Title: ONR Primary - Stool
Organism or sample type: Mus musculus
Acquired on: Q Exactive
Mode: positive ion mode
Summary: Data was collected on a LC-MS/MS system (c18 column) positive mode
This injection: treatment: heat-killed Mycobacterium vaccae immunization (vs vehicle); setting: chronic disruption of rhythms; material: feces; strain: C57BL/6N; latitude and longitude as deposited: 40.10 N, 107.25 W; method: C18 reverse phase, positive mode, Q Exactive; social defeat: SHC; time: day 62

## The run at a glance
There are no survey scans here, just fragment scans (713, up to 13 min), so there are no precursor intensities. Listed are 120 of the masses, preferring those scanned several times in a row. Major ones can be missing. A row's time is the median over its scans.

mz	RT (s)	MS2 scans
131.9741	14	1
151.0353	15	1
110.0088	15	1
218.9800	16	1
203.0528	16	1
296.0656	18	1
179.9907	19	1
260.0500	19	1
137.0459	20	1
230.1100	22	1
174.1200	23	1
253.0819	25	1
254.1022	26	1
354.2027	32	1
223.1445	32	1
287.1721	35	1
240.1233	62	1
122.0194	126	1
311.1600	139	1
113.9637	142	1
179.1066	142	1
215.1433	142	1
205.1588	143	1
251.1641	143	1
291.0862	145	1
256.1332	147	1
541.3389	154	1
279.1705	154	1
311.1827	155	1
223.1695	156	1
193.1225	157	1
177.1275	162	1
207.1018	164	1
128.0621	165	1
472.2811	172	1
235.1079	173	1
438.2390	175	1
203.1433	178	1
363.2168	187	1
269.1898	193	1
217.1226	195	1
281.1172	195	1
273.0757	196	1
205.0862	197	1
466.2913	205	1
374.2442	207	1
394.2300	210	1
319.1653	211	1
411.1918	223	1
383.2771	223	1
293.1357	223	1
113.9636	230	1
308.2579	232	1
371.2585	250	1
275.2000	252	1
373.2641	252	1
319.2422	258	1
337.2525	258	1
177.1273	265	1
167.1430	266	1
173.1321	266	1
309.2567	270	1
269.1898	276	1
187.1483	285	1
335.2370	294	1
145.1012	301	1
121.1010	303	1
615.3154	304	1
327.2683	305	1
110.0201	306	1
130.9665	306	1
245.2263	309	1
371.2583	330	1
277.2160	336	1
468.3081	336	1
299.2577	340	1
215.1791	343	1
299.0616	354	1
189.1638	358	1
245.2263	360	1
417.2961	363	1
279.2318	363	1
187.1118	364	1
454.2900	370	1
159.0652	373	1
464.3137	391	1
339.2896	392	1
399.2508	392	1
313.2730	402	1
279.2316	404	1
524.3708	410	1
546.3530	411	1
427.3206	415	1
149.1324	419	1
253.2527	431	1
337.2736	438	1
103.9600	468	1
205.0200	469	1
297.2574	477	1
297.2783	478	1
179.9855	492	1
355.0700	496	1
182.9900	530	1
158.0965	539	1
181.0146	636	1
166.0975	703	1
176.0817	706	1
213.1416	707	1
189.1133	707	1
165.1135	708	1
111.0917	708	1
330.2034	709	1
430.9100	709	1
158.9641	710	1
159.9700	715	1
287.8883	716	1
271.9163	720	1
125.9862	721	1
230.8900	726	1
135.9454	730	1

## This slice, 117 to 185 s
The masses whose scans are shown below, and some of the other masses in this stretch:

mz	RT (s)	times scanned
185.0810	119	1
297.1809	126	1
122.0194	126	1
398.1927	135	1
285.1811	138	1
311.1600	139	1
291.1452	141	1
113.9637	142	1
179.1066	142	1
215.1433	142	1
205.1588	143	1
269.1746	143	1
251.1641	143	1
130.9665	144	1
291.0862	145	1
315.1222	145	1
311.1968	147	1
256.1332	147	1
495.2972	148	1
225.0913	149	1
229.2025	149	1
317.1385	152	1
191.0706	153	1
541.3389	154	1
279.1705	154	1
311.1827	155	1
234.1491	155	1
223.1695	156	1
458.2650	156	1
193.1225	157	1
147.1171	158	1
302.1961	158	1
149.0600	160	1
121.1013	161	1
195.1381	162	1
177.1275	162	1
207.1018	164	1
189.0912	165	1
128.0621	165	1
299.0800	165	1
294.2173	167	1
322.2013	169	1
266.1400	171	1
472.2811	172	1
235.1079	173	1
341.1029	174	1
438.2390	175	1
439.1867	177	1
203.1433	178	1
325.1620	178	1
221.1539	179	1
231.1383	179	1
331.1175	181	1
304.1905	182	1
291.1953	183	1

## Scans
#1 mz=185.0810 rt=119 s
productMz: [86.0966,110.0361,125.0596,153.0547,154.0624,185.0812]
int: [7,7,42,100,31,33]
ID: C9H13O4+; most likely C9H12O4 as [M+H]+. No structure assigned. Estimated probability 0.80.
Structure candidates for C9H12O4 [M+H]+, most likely first: 38% 3,4,5-Trimethoxyphenol, COc1cc(O)cc(OC)c1OC | 5% 2,4,5-trimethoxyphenol, COc1cc(OC)c(OC)cc1O | 5% 2,4,6-Trimethoxyphenol, COc1cc(OC)c(O)c(OC)c1 | 52% something else
Fragment ions: 185.0812 C9H13O4+ (precursor) | 154.0624 C8H10O3+• | 153.0547 C8H9O3+ (CH4O lost) | 125.0596 C7H9O2+ (C2H4O2 lost)

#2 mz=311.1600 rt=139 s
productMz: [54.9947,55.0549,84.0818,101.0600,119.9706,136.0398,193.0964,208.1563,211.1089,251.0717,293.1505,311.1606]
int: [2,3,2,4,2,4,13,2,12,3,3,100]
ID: Precursor loses H2O to 293.1505. Small ions: 101.0600 C5H9O2+, 55.0549 C4H7+.

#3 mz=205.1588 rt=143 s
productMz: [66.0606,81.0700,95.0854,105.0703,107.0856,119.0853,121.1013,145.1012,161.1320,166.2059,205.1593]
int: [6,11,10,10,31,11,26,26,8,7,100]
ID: Composition C14H21O+; not identified further. Estimated probability 1.00.
Fragment ions: 205.1593 C14H21O+ (precursor) | 161.1320 C12H17+ (C2H4O lost) | 145.1012 C11H13+ (C3H8O lost) | 121.1013 C9H13+ (C5H8O lost) | 119.0853 C9H11+ (C5H10O lost) | 107.0856 C8H11+ (C6H10O lost) | 105.0703 C8H9+ | 95.0854 C7H11+ | 81.0700 C6H9+

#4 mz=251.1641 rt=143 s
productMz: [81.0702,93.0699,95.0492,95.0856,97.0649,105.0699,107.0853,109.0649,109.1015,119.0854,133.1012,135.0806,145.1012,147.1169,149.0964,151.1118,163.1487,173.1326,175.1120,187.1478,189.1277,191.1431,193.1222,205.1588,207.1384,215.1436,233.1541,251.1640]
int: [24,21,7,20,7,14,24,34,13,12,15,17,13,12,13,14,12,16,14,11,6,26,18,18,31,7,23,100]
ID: Composition C15H23O3+; not identified further. Estimated probability 1.00.
Fragment ions: 251.1640 C15H23O3+ (precursor) | 233.1541 C15H21O2+ (H2O lost) | 215.1436 C15H19O+ (2 H2O lost) | 207.1384 C13H19O2+ (C2H4O lost) | 205.1588 C14H21O+ (CH2O2 lost) | 193.1222 C12H17O2+ (C3H6O lost) | 191.1431 C13H19O+ (C2H4O2 lost) | 189.1277 C13H17O+ (C2H6O2 lost) | 187.1478 C14H19+ (CH2O2 + H2O lost) | 175.1120 C12H15O+ (C3H8O2 lost) | 173.1326 C13H17+ (C2H6O3 lost) | 163.1487 C12H19+ (C3H4O3 lost) | 151.1118 C10H15O+ | 149.0964 C10H13O+ | 147.1169 C11H15+ | 145.1012 C11H13+ | 135.0806 C9H11O+ | 133.1012 C10H13+ | 119.0854 C9H11+ | 109.1015 C8H13+ | 109.0649 C7H9O+ | 107.0853 C8H11+ | 105.0699 C8H9+ | 97.0649 C6H9O+ | 95.0856 C7H11+ | 95.0492 C6H7O+ | 93.0699 C7H9+ | 81.0702 C6H9+

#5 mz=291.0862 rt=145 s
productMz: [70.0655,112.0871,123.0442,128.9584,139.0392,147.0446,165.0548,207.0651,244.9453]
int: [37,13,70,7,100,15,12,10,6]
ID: Small ions: 139.0392 C7H7O3+, 123.0442 C7H7O2+, 112.0871 C5H10N3+, 70.0655 C4H8N+.

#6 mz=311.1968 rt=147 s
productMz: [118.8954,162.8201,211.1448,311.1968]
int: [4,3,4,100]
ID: Tentative composition C16H27N2O4+.

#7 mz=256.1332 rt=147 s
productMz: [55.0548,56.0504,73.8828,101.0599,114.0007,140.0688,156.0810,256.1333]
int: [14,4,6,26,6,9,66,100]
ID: C16H18NO2+; most likely C16H18NO2 as [M]+. No structure assigned. Estimated probability 0.94.
Structure candidates for C16H18NO2 [M]+, most likely first: 18% O=C(O)CCCC[n+]1ccc(-c2ccccc2)cc1 (in silico) | 3% O=C(O)CCCC[n+]1cccc(-c2ccccc2)c1 (in silico) | 79% something else
Fragment ions: 256.1333 C16H18NO2+ (precursor) | 156.0810 C11H10N+ | 101.0599 C5H9O2+ | 56.0504 C3H6N+ | 55.0548 C4H7+

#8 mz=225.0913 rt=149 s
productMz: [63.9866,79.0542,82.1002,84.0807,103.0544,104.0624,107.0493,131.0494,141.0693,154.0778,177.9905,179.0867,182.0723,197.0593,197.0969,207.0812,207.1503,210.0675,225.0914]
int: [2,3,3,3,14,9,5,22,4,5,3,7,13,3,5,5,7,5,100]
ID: Formula only (level 4): ion C15H13O2+; adduct uncertain.
Fragment ions: 225.0914 C15H13O2+ (precursor) | 210.0675 C14H10O2+• | 207.0812 C15H11O+ (H2O lost) | 197.0969 C14H13O+ (CO lost) | 197.0593 C13H9O2+ (C2H4 lost) | 182.0723 C13H10O+• | 179.0867 C14H11+ (CH2O2 lost) | 154.0778 C12H10+• | 141.0693 C11H9+ (C4H4O2 lost) | 131.0494 C9H7O+ (C6H6O lost) | 107.0493 C7H7O+ | 104.0624 C8H8+• | 103.0544 C8H7+ | 79.0542 C6H7+

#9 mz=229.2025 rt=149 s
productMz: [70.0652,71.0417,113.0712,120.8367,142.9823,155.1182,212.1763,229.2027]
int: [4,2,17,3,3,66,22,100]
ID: C11H25N4O+; most likely C11H24N4O as [M+H]+. No structure assigned. Estimated probability 0.91.
Structure candidates for C11H24N4O [M+H]+, most likely first: 15% NCCCNCCCCN1CCCNC1=O (in silico) | 3% N-(3-aminopropyl)-N'-(3-isocyanatopropyl)butane-1,4-diamine, NCCCNCCCCNCCCN=C=O | 82% something else
Fragment ions: 229.2027 C11H25N4O+ (precursor) | 212.1763 C11H22N3O+ (NH3 lost) | 155.1182 C8H15N2O+ (C3H10N2 lost) | 113.0712 C5H9N2O+ | 70.0652 C4H8N+

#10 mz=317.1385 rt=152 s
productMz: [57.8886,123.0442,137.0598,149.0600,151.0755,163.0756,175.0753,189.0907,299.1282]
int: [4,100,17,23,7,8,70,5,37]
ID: Composition C18H21O5+; not identified further. Estimated probability 1.00.
Fragment ions: 299.1282 C18H19O4+ (H2O lost) | 189.0907 C12H13O2+ | 175.0753 C11H11O2+ | 163.0756 C10H11O2+ | 151.0755 C9H11O2+ | 149.0600 C9H9O2+ | 137.0598 C8H9O2+ | 123.0442 C7H7O2+

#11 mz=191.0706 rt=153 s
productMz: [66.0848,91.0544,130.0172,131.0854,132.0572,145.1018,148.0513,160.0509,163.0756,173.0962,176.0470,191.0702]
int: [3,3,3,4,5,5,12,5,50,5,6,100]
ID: 3,4-Dimethoxycinnamic acid, COc1ccc(C=CC(=O)O)cc1OC; C11H12O4, [M+H-H2O]+. No standard was run. Estimated probability 0.94. Class: Cinnamic acids and derivatives.
Structure candidates for C11H12O4 [M+H-H2O]+, most likely first: 94% 3,4-Dimethoxycinnamic acid, COc1ccc(C=CC(=O)O)cc1OC | 6% something else
Fragment ions: 191.0702 C11H11O3+ (precursor) | 176.0470 C10H8O3+• | 163.0756 C10H11O2+ (CO lost) | 148.0513 C9H8O2+• | 91.0544 C7H7+ benzyl/tropylium

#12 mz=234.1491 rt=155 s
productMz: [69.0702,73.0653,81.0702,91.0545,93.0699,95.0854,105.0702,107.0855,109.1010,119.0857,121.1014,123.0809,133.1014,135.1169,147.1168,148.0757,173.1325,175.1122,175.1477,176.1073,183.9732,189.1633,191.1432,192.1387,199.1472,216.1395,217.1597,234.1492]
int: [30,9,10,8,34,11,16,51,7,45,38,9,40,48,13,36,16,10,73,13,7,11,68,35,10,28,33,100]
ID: Tentative composition C14H20NO2+. Estimated probability 0.82.
Fragment ions: 234.1492 C14H20NO2+ (precursor) | 216.1395 C14H18NO+ (H2O lost) | 192.1387 C12H18NO+ (C2H2O lost) | 191.1432 C13H19O+ (HNCO lost) | 176.1073 C11H14NO+ (C3H6O lost) | 175.1477 C13H19+ (CHNO2 lost) | 175.1122 C12H15O+ (C2H5NO lost) | 173.1325 C13H17+ (CH3NO2 lost) | 148.0757 C9H10NO+ (C5H10O lost) | 147.1168 C11H15+ (C3H5NO2 lost) | 135.1169 C10H15+ (C4H5NO2 lost) | 133.1014 C10H13+ | 123.0809 C8H11O+ | 121.1014 C9H13+ | 119.0857 C9H11+ | 109.1010 C8H13+ | 107.0855 C8H11+ | 105.0702 C8H9+ | 95.0854 C7H11+ | 93.0699 C7H9+ | 91.0545 C7H7+ | 81.0702 C6H9+ | 73.0653 C4H9O+ | 69.0702 C5H9+

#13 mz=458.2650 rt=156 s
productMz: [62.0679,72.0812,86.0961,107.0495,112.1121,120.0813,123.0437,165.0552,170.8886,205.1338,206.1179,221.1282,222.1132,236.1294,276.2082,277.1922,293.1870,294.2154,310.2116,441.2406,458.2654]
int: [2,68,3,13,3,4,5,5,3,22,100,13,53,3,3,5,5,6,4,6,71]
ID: C25H36N3O5+; most likely C25H35N3O5 as [M+H]+. No structure assigned. Estimated probability 0.98.
Structure candidates for C25H35N3O5 [M+H]+, most likely first: 10% NCCCCN(CCCNC(=O)CCc1ccc(O)cc1)C(=O)CCc1ccc(O)c(O)c1 (in silico) | 6% NCCCCN(CCCNC(=O)CCc1ccc(O)c(O)c1)C(=O)CCc1ccc(O)cc1 (in silico) | 84% something else
Fragment ions: 458.2654 C25H36N3O5+ (precursor) | 441.2406 C25H33N2O5+ (NH3 lost) | 293.1870 C16H25N2O3+ | 277.1922 C16H25N2O2+ | 222.1132 C12H16NO3+ | 221.1282 C12H17N2O2+ | 206.1179 C12H16NO2+ | 205.1338 C12H17N2O+ | 165.0552 C9H9O3+ | 123.0437 C7H7O2+ | 120.0813 C8H10N+ | 107.0495 C7H7O+ | 72.0812 C4H10N+

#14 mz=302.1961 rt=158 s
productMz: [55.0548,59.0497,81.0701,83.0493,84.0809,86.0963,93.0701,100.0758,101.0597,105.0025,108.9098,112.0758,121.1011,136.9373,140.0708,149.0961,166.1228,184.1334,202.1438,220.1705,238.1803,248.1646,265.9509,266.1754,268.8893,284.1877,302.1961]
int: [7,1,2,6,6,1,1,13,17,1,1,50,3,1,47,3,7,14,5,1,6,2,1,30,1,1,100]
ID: C15H28NO5+; most likely C15H27NO5 as [M+H]+. No structure assigned. Estimated probability 0.93.
Fragment ions: 302.1961 C15H28NO5+ (precursor) | 266.1754 C15H24NO3+ (2 H2O lost) | 248.1646 C15H22NO2+ (3 H2O lost) | 238.1803 C14H24NO2+ (CH2O2 + H2O lost) | 202.1438 C10H20NO3+ | 184.1334 C10H18NO2+ | 166.1228 C10H16NO+ | 149.0961 C10H13O+ | 140.0708 C7H10NO2+ | 121.1011 C9H13+ | 112.0758 C6H10NO+ | 101.0597 C5H9O2+ | 100.0758 C5H10NO+ | 84.0809 C5H10N+ | 83.0493 C5H7O+ | 55.0548 C4H7+

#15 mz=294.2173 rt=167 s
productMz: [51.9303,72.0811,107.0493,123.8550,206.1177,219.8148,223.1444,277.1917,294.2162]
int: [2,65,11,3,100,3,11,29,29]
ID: C16H28N3O2+; most likely C16H27N3O2 as [M+H]+. No structure assigned. Estimated probability 0.99. Class: Phenols.
Structure candidates for C16H27N3O2 [M+H]+, most likely first: 19% NCCCCNCCCNC(=O)CCc1ccc(O)cc1 (in silico) | 5% NCCCNCCCCNC(=O)CCc1ccc(O)cc1 (in silico) | 76% something else
Fragment ions: 294.2162 C16H28N3O2+ (precursor) | 277.1917 C16H25N2O2+ (NH3 lost) | 223.1444 C12H19N2O2+ (C4H9N lost) | 206.1177 C12H16NO2+ (C4H12N2 lost) | 107.0493 C7H7O+ | 72.0811 C4H10N+

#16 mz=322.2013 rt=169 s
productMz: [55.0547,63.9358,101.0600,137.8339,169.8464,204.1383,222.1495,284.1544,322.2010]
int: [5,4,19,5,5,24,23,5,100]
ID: Composition C18H28NO4+; not identified further. Estimated probability 1.00.
Fragment ions: 322.2010 C18H28NO4+ (precursor) | 222.1495 C13H20NO2+ | 204.1383 C13H18NO+ | 101.0600 C5H9O2+ | 55.0547 C4H7+

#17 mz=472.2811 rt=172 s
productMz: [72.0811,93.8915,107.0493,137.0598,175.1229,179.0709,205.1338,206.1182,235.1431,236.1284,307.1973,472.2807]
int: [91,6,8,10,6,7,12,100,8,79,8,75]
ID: Tentative composition C26H38N3O5+. Estimated probability 0.57.
Structure candidates for C26H37N3O5 [M+H]+, most likely first: 11% COc1cc(CCC(=O)NCCCCNCCCNC(=O)CCc2ccc(O)cc2)ccc1O (in silico) | 89% something else
Fragment ions: 472.2807 C26H38N3O5+ (precursor) | 236.1284 C13H18NO3+ | 206.1182 C12H16NO2+ | 205.1338 C12H17N2O+ | 179.0709 C10H11O3+ | 175.1229 C11H15N2+ | 137.0598 C8H9O2+ | 107.0493 C7H7O+ | 72.0811 C4H10N+

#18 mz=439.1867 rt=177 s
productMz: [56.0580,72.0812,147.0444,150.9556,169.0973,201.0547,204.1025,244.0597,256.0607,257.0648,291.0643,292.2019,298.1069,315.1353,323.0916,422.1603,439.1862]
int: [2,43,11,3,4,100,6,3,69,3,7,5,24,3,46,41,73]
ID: Tentative composition C24H27N2O6+. Estimated probability 0.88.
Fragment ions: 439.1862 C24H27N2O6+ (precursor) | 422.1603 C24H24NO6+ (NH3 lost) | 323.0916 C19H15O5+ | 298.1069 C17H16NO4+ | 256.0607 C14H10NO4+ | 204.1025 C12H14NO2+ | 201.0547 C12H9O3+ | 147.0444 C9H7O2+ | 72.0812 C4H10N+

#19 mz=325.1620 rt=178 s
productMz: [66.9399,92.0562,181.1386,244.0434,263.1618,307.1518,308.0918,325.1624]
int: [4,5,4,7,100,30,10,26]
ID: C15H26NaO6+; most likely C15H26O6 as [M+Na]+. No structure assigned. Estimated probability 0.96.
Fragment ions: 325.1624 C15H26NaO6+ (precursor) | 307.1518 C15H24NaO5+ (H2O lost) | 263.1618 C14H24NaO3+ (CH2O3 lost)

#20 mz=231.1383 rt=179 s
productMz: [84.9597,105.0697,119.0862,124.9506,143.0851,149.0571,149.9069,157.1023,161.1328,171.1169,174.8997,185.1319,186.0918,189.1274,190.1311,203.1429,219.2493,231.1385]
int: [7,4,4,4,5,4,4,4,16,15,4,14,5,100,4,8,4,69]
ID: Composition C15H19O2+; not identified further. Estimated probability 1.00.
Fragment ions: 231.1385 C15H19O2+ (precursor) | 203.1429 C14H19O+ (CO lost) | 189.1274 C13H17O+ (C2H2O lost) | 185.1319 C14H17+ (CH2O2 lost) | 171.1169 C13H15+ (C2H4O2 lost) | 161.1328 C12H17+ (C3H2O2 lost) | 157.1023 C12H13+ (C3H6O2 lost) | 143.0851 C11H11+ (C4H8O2 lost) | 119.0862 C9H11+ | 105.0697 C8H9+

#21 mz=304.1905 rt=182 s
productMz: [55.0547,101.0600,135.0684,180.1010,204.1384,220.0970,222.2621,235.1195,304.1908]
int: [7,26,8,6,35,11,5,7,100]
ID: Composition C18H26NO3+; not identified further. Estimated probability 0.93.
Fragment ions: 304.1908 C18H26NO3+ (precursor) | 220.0970 C12H14NO3+ (C6H12 lost) | 204.1384 C13H18NO+ | 135.0684 C8H9NO+• | 101.0600 C5H9O2+ | 55.0547 C4H7+

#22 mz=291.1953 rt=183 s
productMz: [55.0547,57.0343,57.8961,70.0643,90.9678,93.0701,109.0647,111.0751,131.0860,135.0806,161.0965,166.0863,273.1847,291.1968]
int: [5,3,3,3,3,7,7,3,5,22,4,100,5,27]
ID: Tentative composition C18H27O3+. Much of the strong signal is not assigned to this ion.

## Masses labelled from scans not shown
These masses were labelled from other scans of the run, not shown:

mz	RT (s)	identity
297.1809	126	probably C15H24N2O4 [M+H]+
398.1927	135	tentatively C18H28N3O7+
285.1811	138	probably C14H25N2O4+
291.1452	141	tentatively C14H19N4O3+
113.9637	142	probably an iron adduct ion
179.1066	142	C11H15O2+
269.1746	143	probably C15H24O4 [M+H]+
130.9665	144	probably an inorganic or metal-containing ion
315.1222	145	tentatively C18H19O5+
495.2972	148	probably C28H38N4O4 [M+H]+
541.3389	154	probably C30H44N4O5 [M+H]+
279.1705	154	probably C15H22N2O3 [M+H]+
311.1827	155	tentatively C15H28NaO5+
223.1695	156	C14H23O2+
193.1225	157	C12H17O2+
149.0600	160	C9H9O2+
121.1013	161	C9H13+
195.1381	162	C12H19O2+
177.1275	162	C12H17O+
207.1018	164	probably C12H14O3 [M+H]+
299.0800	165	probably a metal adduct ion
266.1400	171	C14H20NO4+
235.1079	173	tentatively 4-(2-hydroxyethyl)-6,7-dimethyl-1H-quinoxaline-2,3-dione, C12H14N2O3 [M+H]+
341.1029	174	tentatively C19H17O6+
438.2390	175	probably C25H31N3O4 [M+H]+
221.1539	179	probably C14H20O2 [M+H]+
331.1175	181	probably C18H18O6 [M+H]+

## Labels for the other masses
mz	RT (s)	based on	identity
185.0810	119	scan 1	probably C9H12O4 [M+H]+
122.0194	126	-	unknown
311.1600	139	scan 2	unknown
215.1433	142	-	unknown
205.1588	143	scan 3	C14H21O+
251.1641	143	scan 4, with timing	probably [M+H-H2O]+ of the molecule that gives 269.1746 (C15H24O4)
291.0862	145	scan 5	unknown
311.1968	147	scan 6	tentatively C16H27N2O4+
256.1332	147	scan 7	probably C16H18NO2 [M]+
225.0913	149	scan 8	C15H13O2+
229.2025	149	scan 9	probably C11H24N4O [M+H]+
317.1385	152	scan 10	C18H21O5+
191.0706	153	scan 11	3,4-Dimethoxycinnamic acid, C11H12O4 [M+H-H2O]+
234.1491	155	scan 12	tentatively C14H20NO2+
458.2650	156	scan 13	probably C25H35N3O5 [M+H]+
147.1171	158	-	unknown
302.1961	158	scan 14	probably C15H27NO5 [M+H]+
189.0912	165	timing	probably [M+H-H2O]+ of the molecule that gives 207.1018 (C12H14O3)
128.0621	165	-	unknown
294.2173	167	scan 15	probably C16H27N3O2 [M+H]+
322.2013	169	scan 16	C18H28NO4+
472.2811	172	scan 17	tentatively C26H38N3O5+
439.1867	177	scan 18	tentatively C24H27N2O6+
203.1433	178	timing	probably [M+H-H2O]+ of the molecule that gives 221.1539 (C14H20O2)
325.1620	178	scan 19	probably C15H26O6 [M+Na]+
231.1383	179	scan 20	C15H19O2+
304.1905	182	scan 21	C18H26NO3+
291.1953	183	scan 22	tentatively C18H27O3+ (the spectrum may be mixed)

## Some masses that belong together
- At 143 s, 2 masses probably come from one molecule, C15H24O4: 269.1746 [M+H]+ and 251.1641 [M+H-H2O]+.
- At 164 s, 2 masses probably come from one molecule, C12H14O3: 207.1018 [M+H]+ and 189.0912 [M+H-H2O]+.
- At 179 s, 2 masses probably come from one molecule, C14H20O2: 221.1539 [M+H]+ and 203.1433 [M+H-H2O]+.